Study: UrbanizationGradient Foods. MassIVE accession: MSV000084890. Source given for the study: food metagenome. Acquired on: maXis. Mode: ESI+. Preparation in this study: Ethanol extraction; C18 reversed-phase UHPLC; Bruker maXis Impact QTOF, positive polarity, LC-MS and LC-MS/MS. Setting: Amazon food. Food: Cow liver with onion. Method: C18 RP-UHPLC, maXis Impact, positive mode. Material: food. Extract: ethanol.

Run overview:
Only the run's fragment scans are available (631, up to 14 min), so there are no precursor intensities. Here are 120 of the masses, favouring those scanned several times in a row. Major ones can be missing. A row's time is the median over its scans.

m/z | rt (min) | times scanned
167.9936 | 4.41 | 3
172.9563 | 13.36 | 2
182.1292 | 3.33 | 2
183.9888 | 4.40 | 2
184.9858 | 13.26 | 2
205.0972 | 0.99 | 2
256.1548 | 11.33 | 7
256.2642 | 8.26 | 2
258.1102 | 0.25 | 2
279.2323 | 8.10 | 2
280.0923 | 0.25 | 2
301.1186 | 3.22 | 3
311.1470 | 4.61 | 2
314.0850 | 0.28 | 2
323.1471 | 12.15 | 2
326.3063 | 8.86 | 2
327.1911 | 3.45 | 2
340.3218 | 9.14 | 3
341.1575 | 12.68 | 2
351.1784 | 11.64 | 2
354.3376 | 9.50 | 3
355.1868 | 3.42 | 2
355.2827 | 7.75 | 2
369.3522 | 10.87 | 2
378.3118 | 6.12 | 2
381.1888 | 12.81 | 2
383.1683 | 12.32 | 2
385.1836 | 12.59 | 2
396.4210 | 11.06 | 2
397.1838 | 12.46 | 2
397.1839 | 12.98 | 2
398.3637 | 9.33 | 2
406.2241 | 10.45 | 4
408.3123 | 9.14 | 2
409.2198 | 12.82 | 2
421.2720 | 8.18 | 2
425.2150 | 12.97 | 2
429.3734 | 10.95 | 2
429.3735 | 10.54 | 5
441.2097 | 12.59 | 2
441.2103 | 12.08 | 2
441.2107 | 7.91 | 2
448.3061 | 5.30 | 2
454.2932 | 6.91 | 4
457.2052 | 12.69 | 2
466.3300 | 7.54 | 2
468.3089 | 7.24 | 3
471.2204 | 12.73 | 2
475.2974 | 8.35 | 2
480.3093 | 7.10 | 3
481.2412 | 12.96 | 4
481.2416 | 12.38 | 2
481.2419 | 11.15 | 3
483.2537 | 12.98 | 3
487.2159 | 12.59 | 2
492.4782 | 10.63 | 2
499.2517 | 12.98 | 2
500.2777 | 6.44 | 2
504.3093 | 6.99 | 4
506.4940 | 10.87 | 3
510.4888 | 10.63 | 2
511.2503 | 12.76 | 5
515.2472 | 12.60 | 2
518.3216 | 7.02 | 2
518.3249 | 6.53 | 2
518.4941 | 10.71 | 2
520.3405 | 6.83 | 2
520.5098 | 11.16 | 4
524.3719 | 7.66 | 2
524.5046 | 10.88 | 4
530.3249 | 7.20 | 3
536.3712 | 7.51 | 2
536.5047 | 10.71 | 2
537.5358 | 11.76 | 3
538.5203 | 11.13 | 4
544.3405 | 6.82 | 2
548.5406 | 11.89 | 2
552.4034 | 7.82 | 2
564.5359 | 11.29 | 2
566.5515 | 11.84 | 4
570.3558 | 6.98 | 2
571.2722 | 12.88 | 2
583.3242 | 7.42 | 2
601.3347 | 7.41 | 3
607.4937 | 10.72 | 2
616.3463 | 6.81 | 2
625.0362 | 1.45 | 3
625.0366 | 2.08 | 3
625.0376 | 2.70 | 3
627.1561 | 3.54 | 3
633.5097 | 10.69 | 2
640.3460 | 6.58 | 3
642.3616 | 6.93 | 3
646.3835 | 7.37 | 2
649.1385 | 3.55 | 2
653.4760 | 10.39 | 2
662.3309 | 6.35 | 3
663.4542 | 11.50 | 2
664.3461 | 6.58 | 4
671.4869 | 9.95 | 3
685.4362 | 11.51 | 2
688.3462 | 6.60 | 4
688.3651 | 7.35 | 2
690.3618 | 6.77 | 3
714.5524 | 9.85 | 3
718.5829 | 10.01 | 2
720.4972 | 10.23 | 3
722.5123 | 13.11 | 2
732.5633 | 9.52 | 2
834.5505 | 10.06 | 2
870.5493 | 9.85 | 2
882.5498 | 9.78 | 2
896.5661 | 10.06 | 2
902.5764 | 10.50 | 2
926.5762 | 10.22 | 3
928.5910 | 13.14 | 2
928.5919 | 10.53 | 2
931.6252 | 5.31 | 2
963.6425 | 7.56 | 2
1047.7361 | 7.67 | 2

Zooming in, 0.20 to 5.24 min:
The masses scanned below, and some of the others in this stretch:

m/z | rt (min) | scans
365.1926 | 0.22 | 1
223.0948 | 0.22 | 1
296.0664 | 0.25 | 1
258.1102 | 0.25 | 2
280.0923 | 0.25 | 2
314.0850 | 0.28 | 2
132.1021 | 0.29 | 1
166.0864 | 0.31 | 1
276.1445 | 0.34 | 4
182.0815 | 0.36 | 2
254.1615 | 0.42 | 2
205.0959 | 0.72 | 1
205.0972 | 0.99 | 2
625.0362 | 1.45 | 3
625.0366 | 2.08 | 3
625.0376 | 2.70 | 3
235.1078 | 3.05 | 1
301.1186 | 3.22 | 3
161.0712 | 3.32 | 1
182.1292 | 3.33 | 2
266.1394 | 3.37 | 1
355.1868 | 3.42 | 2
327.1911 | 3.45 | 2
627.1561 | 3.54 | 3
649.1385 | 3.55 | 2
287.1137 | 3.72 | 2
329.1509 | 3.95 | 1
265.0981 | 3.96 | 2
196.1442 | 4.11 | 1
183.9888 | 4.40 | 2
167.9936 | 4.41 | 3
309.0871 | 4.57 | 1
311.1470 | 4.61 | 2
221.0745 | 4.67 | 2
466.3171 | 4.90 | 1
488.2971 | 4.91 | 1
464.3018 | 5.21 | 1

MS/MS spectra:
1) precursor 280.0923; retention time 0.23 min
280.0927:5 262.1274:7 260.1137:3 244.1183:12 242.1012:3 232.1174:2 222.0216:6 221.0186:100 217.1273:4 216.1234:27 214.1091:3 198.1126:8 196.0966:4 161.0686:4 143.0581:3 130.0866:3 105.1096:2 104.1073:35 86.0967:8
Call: [M+Na]+ of C8H20NO6P: Glycero-3-phosphocholine, C[N+](C)(C)CCOP(=O)([O-])OCC(O)CO.
Structure candidates for C8H20NO6P [M+Na]+, most likely first: 0.91 Glycero-3-phosphocholine, C[N+](C)(C)CCOP(=O)([O-])OCC(O)CO; 0.09 not listed
Peaks: 86.0967 C5H12N+; 104.1073 C5H14NO+ choline; 221.0186 C5H11NaO6P+ loss of C3H9N; 280.0927 C8H20NNaO6P+ precursor

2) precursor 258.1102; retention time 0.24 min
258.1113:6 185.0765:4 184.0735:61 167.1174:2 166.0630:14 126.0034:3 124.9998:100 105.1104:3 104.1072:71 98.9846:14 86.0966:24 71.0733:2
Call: Elutes with scan 1, and together they fit one molecule, C8H20NO6P, as [M+Na]+ there and [M+H]+ here. Glycero-3-phosphocholine, C8H20NO6P, [M+H]+, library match (level 2). SMILES C[N+](C)(C)CCOP(=O)([O-])OCC(O)CO.
Peaks: 86.0966 C5H12N+; 98.9846 H4O4P+; 104.1072 C5H14NO+ choline; 124.9998 C2H6O4P+; 166.0630 C5H13NO3P+ loss of C3H8O3; 184.0735 C5H15NO4P+ phosphocholine head group; 258.1113 C8H21NO6P+ precursor

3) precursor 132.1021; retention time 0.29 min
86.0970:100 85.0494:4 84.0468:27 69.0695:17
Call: Ion C6H14NO2+, likely [M+H]+ of C6H13NO2; structure open.
Peaks: 69.0695 C5H9+ loss of CH5NO2; 86.0970 C5H12N+ loss of CH2O2

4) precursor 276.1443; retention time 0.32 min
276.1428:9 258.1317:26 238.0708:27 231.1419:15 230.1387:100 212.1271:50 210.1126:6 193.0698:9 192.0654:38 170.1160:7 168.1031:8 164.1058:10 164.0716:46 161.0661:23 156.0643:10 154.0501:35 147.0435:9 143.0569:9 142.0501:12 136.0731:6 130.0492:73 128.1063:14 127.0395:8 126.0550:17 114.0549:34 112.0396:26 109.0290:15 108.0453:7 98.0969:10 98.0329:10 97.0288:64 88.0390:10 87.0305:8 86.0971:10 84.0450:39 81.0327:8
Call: Composition C12H22NO6+; not identified further.
Structure candidates for C12H23NO7 [M+H-H2O]+, most likely first: 0.16 CC(C)CC(NCC(=O)C(O)C(O)C(O)CO)C(=O)O; 0.16 CC(C)CC(NC(C=O)C(O)C(O)C(O)CO)C(=O)O; 0.68 not listed
Peaks: 81.0327 C5H5O+; 84.0450 C4H6NO+; 86.0971 C5H12N+; 88.0390 C3H6NO2+; 97.0288 C5H5O2+; 98.0969 C6H12N+; 108.0453 C6H6NO+; 109.0290 C6H5O2+; 112.0396 C5H6NO2+; 114.0549 C5H8NO2+; 126.0550 C6H8NO2+; 127.0395 C6H7O3+; 128.1063 C7H14NO+; 130.0492 C5H8NO3+; 142.0501 C6H8NO3+; 147.0435 C9H7O2+; 164.0716 C9H10NO2+; 168.1031 C9H14NO2+; 192.0654 C10H10NO3+; 210.1126 C11H16NO3+; 230.1387 C11H20NO4+ loss of CH2O2; 276.1428 C12H22NO6+ precursor

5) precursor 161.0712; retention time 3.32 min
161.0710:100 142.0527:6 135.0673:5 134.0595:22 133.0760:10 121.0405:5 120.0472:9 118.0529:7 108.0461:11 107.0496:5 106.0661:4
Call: Composition C9H9N2O+; not identified further.
Peaks: 106.0661 C7H8N+ loss of C2HNO; 107.0496 C7H7O+ loss of C2H2N2; 118.0529 C7H6N2+•; 121.0405 C6H5N2O+ loss of C3H4; 133.0760 C8H9N2+ loss of CO; 134.0595 C8H8NO+ loss of HCN; 135.0673 C8H9NO+•; 142.0527 C9H6N2+•; 161.0710 C9H9N2O+ precursor

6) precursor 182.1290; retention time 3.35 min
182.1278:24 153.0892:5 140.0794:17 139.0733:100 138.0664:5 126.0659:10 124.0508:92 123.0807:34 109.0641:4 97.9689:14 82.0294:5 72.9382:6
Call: Ion C9H16N3O+, likely [M+H]+ of C9H15N3O; structure open.
Peaks: 82.0294 C4H4NO+; 109.0641 C7H9O+ loss of C2H7N3; 123.0807 C8H11O+ loss of CH5N3; 124.0508 C5H6N3O+ loss of C4H10; 126.0659 C5H8N3O+ loss of C4H8; 138.0664 C6H8N3O+ loss of C3H8; 139.0733 C6H9N3O+•; 182.1278 C9H16N3O+ precursor

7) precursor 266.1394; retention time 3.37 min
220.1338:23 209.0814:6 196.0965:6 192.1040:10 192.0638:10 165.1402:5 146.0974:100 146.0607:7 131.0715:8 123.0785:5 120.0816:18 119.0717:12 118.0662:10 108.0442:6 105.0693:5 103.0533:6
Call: Ion formula probably C14H20NO4+. This spectrum alone may not be enough to confirm it.
Peaks: 105.0693 C8H9+; 108.0442 C6H6NO+; 118.0662 C8H8N+; 120.0816 C8H10N+; 146.0607 C9H8NO+; 146.0974 C10H12N+; 196.0965 C10H14NO3+ loss of C4H6O; 220.1338 C13H18NO2+ loss of CH2O2

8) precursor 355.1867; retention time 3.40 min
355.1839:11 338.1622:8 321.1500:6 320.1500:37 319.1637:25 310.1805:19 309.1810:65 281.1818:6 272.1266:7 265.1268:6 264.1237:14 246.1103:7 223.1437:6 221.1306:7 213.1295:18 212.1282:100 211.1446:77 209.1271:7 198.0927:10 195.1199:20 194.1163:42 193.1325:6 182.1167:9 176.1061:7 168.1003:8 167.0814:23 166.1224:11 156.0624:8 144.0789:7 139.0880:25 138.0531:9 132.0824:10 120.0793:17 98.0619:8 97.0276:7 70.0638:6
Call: Neutral losses: H2O + NH3 to 320.1500, CH2O2 to 309.1810, C3H9NO2 to 264.1237.

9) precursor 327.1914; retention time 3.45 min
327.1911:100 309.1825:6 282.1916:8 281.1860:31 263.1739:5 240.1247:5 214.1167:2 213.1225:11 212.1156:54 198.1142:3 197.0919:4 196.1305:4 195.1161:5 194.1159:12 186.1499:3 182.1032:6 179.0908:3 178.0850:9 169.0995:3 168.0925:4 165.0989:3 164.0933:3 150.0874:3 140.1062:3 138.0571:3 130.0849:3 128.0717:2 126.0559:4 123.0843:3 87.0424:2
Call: Neutral losses: CH2O2 to 281.1860. Candidate ion formulas, none certain: C16H27N2O5+ 0.89. If right, neutral C16H26N2O5, [M+H]+. Assuming C16H27N2O5+: peaks explained: 309.1825 C16H25N2O4+, 281.1860 C15H25N2O3+, 197.0919 C9H13N2O3+, 186.1499 C10H20NO2+, 182.1032 C6H16NO5+, 128.0717 C6H10NO2+, 126.0559 C6H8NO2+.

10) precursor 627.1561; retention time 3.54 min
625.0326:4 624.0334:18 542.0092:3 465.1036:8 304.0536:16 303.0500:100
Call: Ion C27H31O17+, likely [M+H]+ of C27H30O17; structure open. Class: Flavonoids.
Structure candidates for C27H30O17 [M+H]+, most likely first: 0.24 q-Gal-glu, O=c1c(OC2OC(CO)C(O)C(O)C2O)c(-c2ccc(O)c(O)c2)oc2cc(OC3OC(CO)C(O)C(O)C3O)cc(O)c12; 0.07 Quercetin 3-gentiobioside, O=c1c(OC2OC(COC3OC(CO)C(O)C(O)C3O)C(O)C(O)C2O)c(-c2ccc(O)c(O)c2)oc2cc(O)cc(O)c12; 0.07 Quercetin 3-O-sophoroside, O=c1c(OC2OC(CO)C(O)C(O)C2OC2OC(CO)C(O)C(O)C2O)c(-c2ccc(O)c(O)c2)oc2cc(O)cc(O)c12; 0.04 Quercetin-3,4'-O-di-beta-glucoside, O=c1c(OC2OC(CO)C(O)C(O)C2O)c(-c2ccc(OC3OC(CO)C(O)C(O)C3O)c(O)c2)oc2cc(O)cc(O)c12; 0.04 Quercetin 3-beta-laminaribioside, O=c1c(OC2OC(CO)C(O)C(OC3OC(CO)C(O)C(O)C3O)C2O)c(-c2ccc(O)c(O)c2)oc2cc(O)cc(O)c12; 0.54 not listed
Peaks: 303.0500 C15H11O7+; 465.1036 C21H21O12+

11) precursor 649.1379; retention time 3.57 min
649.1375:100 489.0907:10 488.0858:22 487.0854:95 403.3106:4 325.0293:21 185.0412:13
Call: Elutes with scan 10, and together they fit one molecule, C27H30O17, as [M+H]+ there and [M+Na]+ here. [M+Na]+ of C27H30O17; a weak lead is q-Gal-glu, O=c1c(OC2OC(CO)C(O)C(O)C2O)c(-c2ccc(O)c(O)c2)oc2cc(OC3OC(CO)C(O)C(O)C3O)cc(O)c12 or something close to it.
Peaks: 487.0854 C21H20NaO12+; 649.1375 C27H30NaO17+ precursor

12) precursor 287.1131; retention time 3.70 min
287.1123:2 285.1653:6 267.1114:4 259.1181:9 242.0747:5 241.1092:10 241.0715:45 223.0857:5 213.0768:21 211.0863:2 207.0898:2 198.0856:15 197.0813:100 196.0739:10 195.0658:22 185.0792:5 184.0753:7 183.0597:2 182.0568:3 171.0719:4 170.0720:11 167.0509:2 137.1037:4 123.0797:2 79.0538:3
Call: Neutral losses: C2H6O to 241.0715. Candidate ion formulas, none certain: C13H19O7+ 0.93. If right, neutral C13H18O7, [M+H]+. Assuming C13H19O7+: assigned ions: 259.1181 C12H19O6+, 241.0715 C11H13O6+, 213.0768 C10H13O5+, 197.0813 C10H13O4+, 195.0658 C10H11O4+.

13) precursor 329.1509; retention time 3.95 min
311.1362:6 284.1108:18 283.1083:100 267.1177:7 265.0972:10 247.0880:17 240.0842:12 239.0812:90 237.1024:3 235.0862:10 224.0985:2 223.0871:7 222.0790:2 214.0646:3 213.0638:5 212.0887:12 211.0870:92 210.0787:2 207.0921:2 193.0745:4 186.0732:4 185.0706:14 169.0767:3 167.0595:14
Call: Ion C18H21N2O4+, likely [M+H]+ of C18H20N2O4; structure open.
Structure candidates for C18H20N2O4 [M+H]+, most likely first: 0.12 CCOC(CC(=O)c1nccc2c1[nH]c1ccccc12)C(O)CO (in silico); 0.88 not listed
Peaks: 185.0706 C11H9N2O+; 211.0870 C13H11N2O+; 223.0871 C14H11N2O+; 235.0862 C15H11N2O+; 239.0812 C14H11N2O2+ loss of C4H10O2; 265.0972 C16H13N2O2+; 283.1083 C16H15N2O3+ loss of C2H6O

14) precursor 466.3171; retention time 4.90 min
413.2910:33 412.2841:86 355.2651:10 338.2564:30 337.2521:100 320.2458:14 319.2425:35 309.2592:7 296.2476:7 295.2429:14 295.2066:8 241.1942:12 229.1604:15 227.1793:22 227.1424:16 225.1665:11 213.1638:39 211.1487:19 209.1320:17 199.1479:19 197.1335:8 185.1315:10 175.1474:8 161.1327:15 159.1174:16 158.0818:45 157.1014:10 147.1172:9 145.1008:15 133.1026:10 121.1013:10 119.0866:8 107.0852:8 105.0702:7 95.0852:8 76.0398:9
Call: [M+H]+ of C26H43NO6. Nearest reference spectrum glycocholic acid, CC(CCC(=O)NCC(=O)O)C1CCC2C3C(O)CC4CC(O)CCC4(C)C3CC(O)C12C; the fit is partial, so an isomer is as likely. The isomer glycohyocholic acid (CC(CCC(=O)NCC(=O)O)C1CCC2C3C(O)C(O)C4CC(O)CCC4(C)C3CCC12C) fits about as well.
Peaks: 95.0852 C7H11+; 105.0702 C8H9+; 107.0852 C8H11+; 119.0866 C9H11+; 145.1008 C11H13+; 147.1172 C11H15+; 157.1014 C12H13+; 158.0818 C7H12NO3+; 159.1174 C12H15+; 161.1327 C12H17+; 197.1335 C15H17+; 199.1479 C15H19+; 209.1320 C16H17+; 211.1487 C16H19+; 213.1638 C16H21+; 227.1424 C16H19O+; 227.1793 C17H23+; 319.2425 C24H31+; 337.2521 C24H33O+; 412.2841 C26H38NO3+ loss of 3 H2O; 413.2910 C23H41O6+ loss of C3H3N

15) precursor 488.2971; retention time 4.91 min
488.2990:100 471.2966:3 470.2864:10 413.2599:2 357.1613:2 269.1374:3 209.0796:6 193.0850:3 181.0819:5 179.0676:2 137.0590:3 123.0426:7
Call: Appears at about the same time as scan 14, and together they fit one molecule, C26H43NO6, as [M+H]+ there and [M+Na]+ here. The ion is then C26H43NNaO6+.
Peaks: 137.0590 C8H9O2+; 179.0676 C8H12NaO3+; 269.1374 C12H22NaO5+; 471.2966 C26H42NNaO5+•; 488.2990 C26H43NNaO6+ precursor

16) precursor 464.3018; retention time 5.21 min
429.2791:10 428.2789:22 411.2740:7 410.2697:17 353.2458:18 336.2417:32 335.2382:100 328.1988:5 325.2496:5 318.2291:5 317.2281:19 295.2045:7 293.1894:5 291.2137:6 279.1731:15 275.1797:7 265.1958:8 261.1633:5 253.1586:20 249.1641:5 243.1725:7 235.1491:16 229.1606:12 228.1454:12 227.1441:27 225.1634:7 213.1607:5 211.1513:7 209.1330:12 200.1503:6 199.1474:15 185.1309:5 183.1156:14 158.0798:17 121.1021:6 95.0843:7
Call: Ion formula probably C26H42NO6+. This spectrum alone may not be enough to confirm it.
Structure candidates for C26H41NO6 [M+H]+, most likely first: 0.31 7-oxo-glycodeoxycholate, CC(CCC(=O)NCC(=O)O)C1CCC2C3C(=O)CC4CC(O)CCC4(C)C3CC(O)C12C; 0.69 not listed
Peaks: 121.1021 C9H13+; 209.1330 C16H17+; 225.1634 C17H21+; 227.1441 C16H19O+; 235.1491 C18H19+; 249.1641 C19H21+; 253.1586 C18H21O+; 317.2281 C24H29+; 335.2382 C24H31O+; 410.2697 C26H36NO3+ loss of 3 H2O; 428.2789 C26H38NO4+ loss of 2 H2O

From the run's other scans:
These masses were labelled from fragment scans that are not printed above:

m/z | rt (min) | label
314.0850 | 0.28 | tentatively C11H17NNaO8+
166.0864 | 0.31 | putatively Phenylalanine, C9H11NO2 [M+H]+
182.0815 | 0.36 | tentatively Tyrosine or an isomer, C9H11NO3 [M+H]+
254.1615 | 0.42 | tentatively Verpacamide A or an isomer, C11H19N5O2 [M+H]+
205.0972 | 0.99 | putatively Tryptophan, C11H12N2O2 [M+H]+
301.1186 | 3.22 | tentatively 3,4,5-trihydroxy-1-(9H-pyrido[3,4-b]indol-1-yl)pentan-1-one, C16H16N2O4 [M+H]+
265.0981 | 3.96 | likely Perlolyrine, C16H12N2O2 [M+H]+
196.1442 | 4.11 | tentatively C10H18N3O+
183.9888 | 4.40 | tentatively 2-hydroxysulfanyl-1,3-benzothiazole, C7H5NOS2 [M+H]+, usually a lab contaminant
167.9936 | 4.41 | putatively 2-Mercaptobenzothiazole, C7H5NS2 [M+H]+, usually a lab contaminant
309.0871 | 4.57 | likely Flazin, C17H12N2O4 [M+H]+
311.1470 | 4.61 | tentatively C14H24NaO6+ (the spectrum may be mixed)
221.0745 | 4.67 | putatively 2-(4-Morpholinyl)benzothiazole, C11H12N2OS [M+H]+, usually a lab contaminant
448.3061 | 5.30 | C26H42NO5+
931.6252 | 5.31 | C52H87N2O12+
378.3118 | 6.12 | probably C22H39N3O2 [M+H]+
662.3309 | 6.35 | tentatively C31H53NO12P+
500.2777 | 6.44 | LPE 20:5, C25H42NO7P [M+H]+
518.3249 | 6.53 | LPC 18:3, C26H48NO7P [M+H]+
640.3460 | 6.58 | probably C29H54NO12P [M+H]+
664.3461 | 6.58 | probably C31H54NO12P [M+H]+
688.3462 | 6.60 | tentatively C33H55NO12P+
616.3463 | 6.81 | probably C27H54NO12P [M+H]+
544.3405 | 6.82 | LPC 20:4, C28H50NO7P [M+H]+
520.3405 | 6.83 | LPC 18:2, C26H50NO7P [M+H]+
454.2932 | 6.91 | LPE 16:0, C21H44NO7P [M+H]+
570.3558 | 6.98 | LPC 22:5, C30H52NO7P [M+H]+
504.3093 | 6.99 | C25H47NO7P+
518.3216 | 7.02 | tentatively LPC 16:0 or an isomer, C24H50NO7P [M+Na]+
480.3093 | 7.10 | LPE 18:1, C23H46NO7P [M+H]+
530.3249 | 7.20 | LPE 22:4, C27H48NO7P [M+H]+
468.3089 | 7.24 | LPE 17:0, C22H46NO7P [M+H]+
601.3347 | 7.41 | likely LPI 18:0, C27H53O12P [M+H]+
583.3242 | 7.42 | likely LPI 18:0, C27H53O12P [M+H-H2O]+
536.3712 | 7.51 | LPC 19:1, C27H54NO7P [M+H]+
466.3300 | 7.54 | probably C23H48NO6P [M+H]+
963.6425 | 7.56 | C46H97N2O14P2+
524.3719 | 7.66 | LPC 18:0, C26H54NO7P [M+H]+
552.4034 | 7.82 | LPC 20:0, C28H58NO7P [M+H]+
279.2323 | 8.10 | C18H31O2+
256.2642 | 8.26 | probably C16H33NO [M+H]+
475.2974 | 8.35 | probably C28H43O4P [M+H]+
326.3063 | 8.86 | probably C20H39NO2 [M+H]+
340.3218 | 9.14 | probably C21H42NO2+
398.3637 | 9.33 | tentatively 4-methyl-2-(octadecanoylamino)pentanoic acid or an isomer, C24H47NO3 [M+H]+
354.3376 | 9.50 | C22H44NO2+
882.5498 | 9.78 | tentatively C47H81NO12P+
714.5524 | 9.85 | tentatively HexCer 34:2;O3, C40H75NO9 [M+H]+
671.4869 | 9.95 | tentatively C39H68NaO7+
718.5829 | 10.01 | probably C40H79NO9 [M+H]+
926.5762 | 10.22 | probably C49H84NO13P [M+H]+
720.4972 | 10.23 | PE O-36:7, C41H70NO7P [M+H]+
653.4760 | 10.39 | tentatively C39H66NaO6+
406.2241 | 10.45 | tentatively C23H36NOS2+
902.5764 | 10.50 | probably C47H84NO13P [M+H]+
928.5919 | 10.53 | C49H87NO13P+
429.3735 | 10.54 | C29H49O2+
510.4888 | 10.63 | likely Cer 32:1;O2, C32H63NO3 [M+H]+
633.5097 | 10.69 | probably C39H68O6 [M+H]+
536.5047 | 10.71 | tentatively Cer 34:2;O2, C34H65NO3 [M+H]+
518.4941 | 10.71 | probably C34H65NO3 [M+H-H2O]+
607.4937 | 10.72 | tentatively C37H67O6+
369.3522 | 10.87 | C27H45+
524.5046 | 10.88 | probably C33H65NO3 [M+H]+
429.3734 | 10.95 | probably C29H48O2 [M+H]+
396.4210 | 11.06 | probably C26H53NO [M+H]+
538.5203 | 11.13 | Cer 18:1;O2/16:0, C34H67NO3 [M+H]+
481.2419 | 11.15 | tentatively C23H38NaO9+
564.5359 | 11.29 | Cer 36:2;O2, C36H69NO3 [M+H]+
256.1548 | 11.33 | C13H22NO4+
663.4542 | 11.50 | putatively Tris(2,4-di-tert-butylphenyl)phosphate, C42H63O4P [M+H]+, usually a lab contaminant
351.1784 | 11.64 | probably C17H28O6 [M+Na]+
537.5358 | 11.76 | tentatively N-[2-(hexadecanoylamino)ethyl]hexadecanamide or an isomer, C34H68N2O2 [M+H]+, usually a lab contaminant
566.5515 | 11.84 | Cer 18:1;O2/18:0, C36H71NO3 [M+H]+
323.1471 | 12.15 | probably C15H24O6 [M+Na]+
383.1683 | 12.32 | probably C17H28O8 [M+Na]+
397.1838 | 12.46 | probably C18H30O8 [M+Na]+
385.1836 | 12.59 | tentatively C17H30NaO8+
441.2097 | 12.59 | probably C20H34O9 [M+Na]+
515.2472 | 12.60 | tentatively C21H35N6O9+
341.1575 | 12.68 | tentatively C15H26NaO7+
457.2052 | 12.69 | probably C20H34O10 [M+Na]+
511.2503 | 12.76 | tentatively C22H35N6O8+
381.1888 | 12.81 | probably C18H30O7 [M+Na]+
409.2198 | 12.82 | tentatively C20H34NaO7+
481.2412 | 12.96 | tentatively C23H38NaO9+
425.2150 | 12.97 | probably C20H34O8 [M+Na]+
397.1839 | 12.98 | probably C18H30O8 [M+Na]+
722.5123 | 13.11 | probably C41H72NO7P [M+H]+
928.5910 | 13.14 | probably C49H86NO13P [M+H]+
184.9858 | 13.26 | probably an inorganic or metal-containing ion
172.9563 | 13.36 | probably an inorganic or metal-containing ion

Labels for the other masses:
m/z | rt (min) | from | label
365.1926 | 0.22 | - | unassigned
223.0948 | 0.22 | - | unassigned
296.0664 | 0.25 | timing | probably [M+K]+ of the molecule that gives 258.1102 (putatively Glycero-3-phosphocholine)
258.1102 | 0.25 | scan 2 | putatively Glycero-3-phosphocholine, C8H20NO6P [M+H]+
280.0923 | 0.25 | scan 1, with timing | probably [M+Na]+ of the molecule that gives 258.1102 (putatively Glycero-3-phosphocholine)
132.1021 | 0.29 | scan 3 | probably C6H13NO2 [M+H]+
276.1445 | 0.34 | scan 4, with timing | C12H22NO6+, though it may just be [M+Na]+ of the molecule that gives 254.1615 (tentatively Verpacamide A or an isomer)
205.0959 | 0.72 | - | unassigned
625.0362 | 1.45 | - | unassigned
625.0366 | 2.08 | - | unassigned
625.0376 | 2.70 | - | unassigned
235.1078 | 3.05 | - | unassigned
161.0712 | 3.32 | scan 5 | C9H9N2O+
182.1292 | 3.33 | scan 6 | probably C9H15N3O [M+H]+
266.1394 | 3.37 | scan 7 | tentatively C14H20NO4+
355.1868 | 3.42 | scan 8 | unassigned
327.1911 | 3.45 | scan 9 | unassigned
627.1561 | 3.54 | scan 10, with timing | probably [M+H]+ of the molecule that gives 649.1385 (tentatively q-Gal-glu or an isomer)
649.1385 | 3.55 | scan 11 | tentatively q-Gal-glu or an isomer, C27H30O17 [M+Na]+
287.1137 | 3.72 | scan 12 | unassigned
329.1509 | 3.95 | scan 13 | probably C18H20N2O4 [M+H]+
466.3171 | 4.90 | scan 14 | tentatively glycocholic acid or an isomer, C26H43NO6 [M+H]+
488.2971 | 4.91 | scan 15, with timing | probably [M+Na]+ of the molecule that gives 466.3171 (tentatively glycocholic acid or an isomer)
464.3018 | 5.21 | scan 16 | tentatively C26H42NO6+
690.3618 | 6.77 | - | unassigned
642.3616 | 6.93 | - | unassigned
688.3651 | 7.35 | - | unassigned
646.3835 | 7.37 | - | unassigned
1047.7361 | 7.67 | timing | probably [2M+H]+ of the molecule that gives 524.3719 (LPC 18:0)
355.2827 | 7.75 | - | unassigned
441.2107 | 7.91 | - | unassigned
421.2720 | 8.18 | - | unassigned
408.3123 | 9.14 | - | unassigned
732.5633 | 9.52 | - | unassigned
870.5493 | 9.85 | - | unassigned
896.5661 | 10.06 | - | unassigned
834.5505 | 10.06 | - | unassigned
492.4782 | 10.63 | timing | probably [M+H-H2O]+ of the molecule that gives 510.4888 (likely Cer 32:1;O2)
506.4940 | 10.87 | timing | probably [M+H-H2O]+ of the molecule that gives 524.5046 (C33H65NO3)
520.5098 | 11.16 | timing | probably [M+H-H2O]+ of the molecule that gives 538.5203 (Cer 18:1;O2/16:0)
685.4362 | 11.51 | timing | probably [M+Na]+ of the molecule that gives 663.4542 (putatively Tris(2,4-di-tert-butylphenyl)phosphate), usually a lab contaminant
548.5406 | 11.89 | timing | probably [M+H-H2O]+ of the molecule that gives 566.5515 (Cer 18:1;O2/18:0)
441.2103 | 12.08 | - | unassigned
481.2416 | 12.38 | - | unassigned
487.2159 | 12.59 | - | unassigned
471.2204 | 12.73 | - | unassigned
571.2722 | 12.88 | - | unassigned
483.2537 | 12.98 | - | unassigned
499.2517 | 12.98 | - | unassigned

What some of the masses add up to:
- At 0.25 min, 3 masses probably come from one molecule, putatively Glycero-3-phosphocholine (C8H20NO6P): 258.1102 [M+H]+, 280.0923 [M+Na]+ and 296.0664 [M+K]+.
- At 3.55 min, 2 masses probably come from one molecule, tentatively q-Gal-glu or an isomer (C27H30O17): 649.1385 [M+Na]+ and 627.1561 [M+H]+.
- At 4.90 min, 2 masses probably come from one molecule, tentatively glycocholic acid or an isomer (C26H43NO6): 466.3171 [M+H]+ and 488.2971 [M+Na]+.
- At 7.66 min, 2 masses probably come from one molecule, LPC 18:0 (C26H54NO7P): 524.3719 [M+H]+ and 1047.7361 [2M+H]+.
- At 10.63 min, 2 masses probably come from one molecule, likely Cer 32:1;O2 (C32H63NO3): 510.4888 [M+H]+ and 492.4782 [M+H-H2O]+.
- At 10.88 min, 2 masses probably come from one molecule, C33H65NO3: 524.5046 [M+H]+ and 506.4940 [M+H-H2O]+.
- At 11.13 min, 2 masses probably come from one molecule, Cer 18:1;O2/16:0 (C34H67NO3): 538.5203 [M+H]+ and 520.5098 [M+H-H2O]+.
- At 11.50 min, 2 masses probably come from one molecule, putatively Tris(2,4-di-tert-butylphenyl)phosphate (C42H63O4P), usually a lab contaminant: 663.4542 [M+H]+ and 685.4362 [M+Na]+.
- At 11.84 min, 2 masses probably come from one molecule, Cer 18:1;O2/18:0 (C36H71NO3): 566.5515 [M+H]+ and 548.5406 [M+H-H2O]+.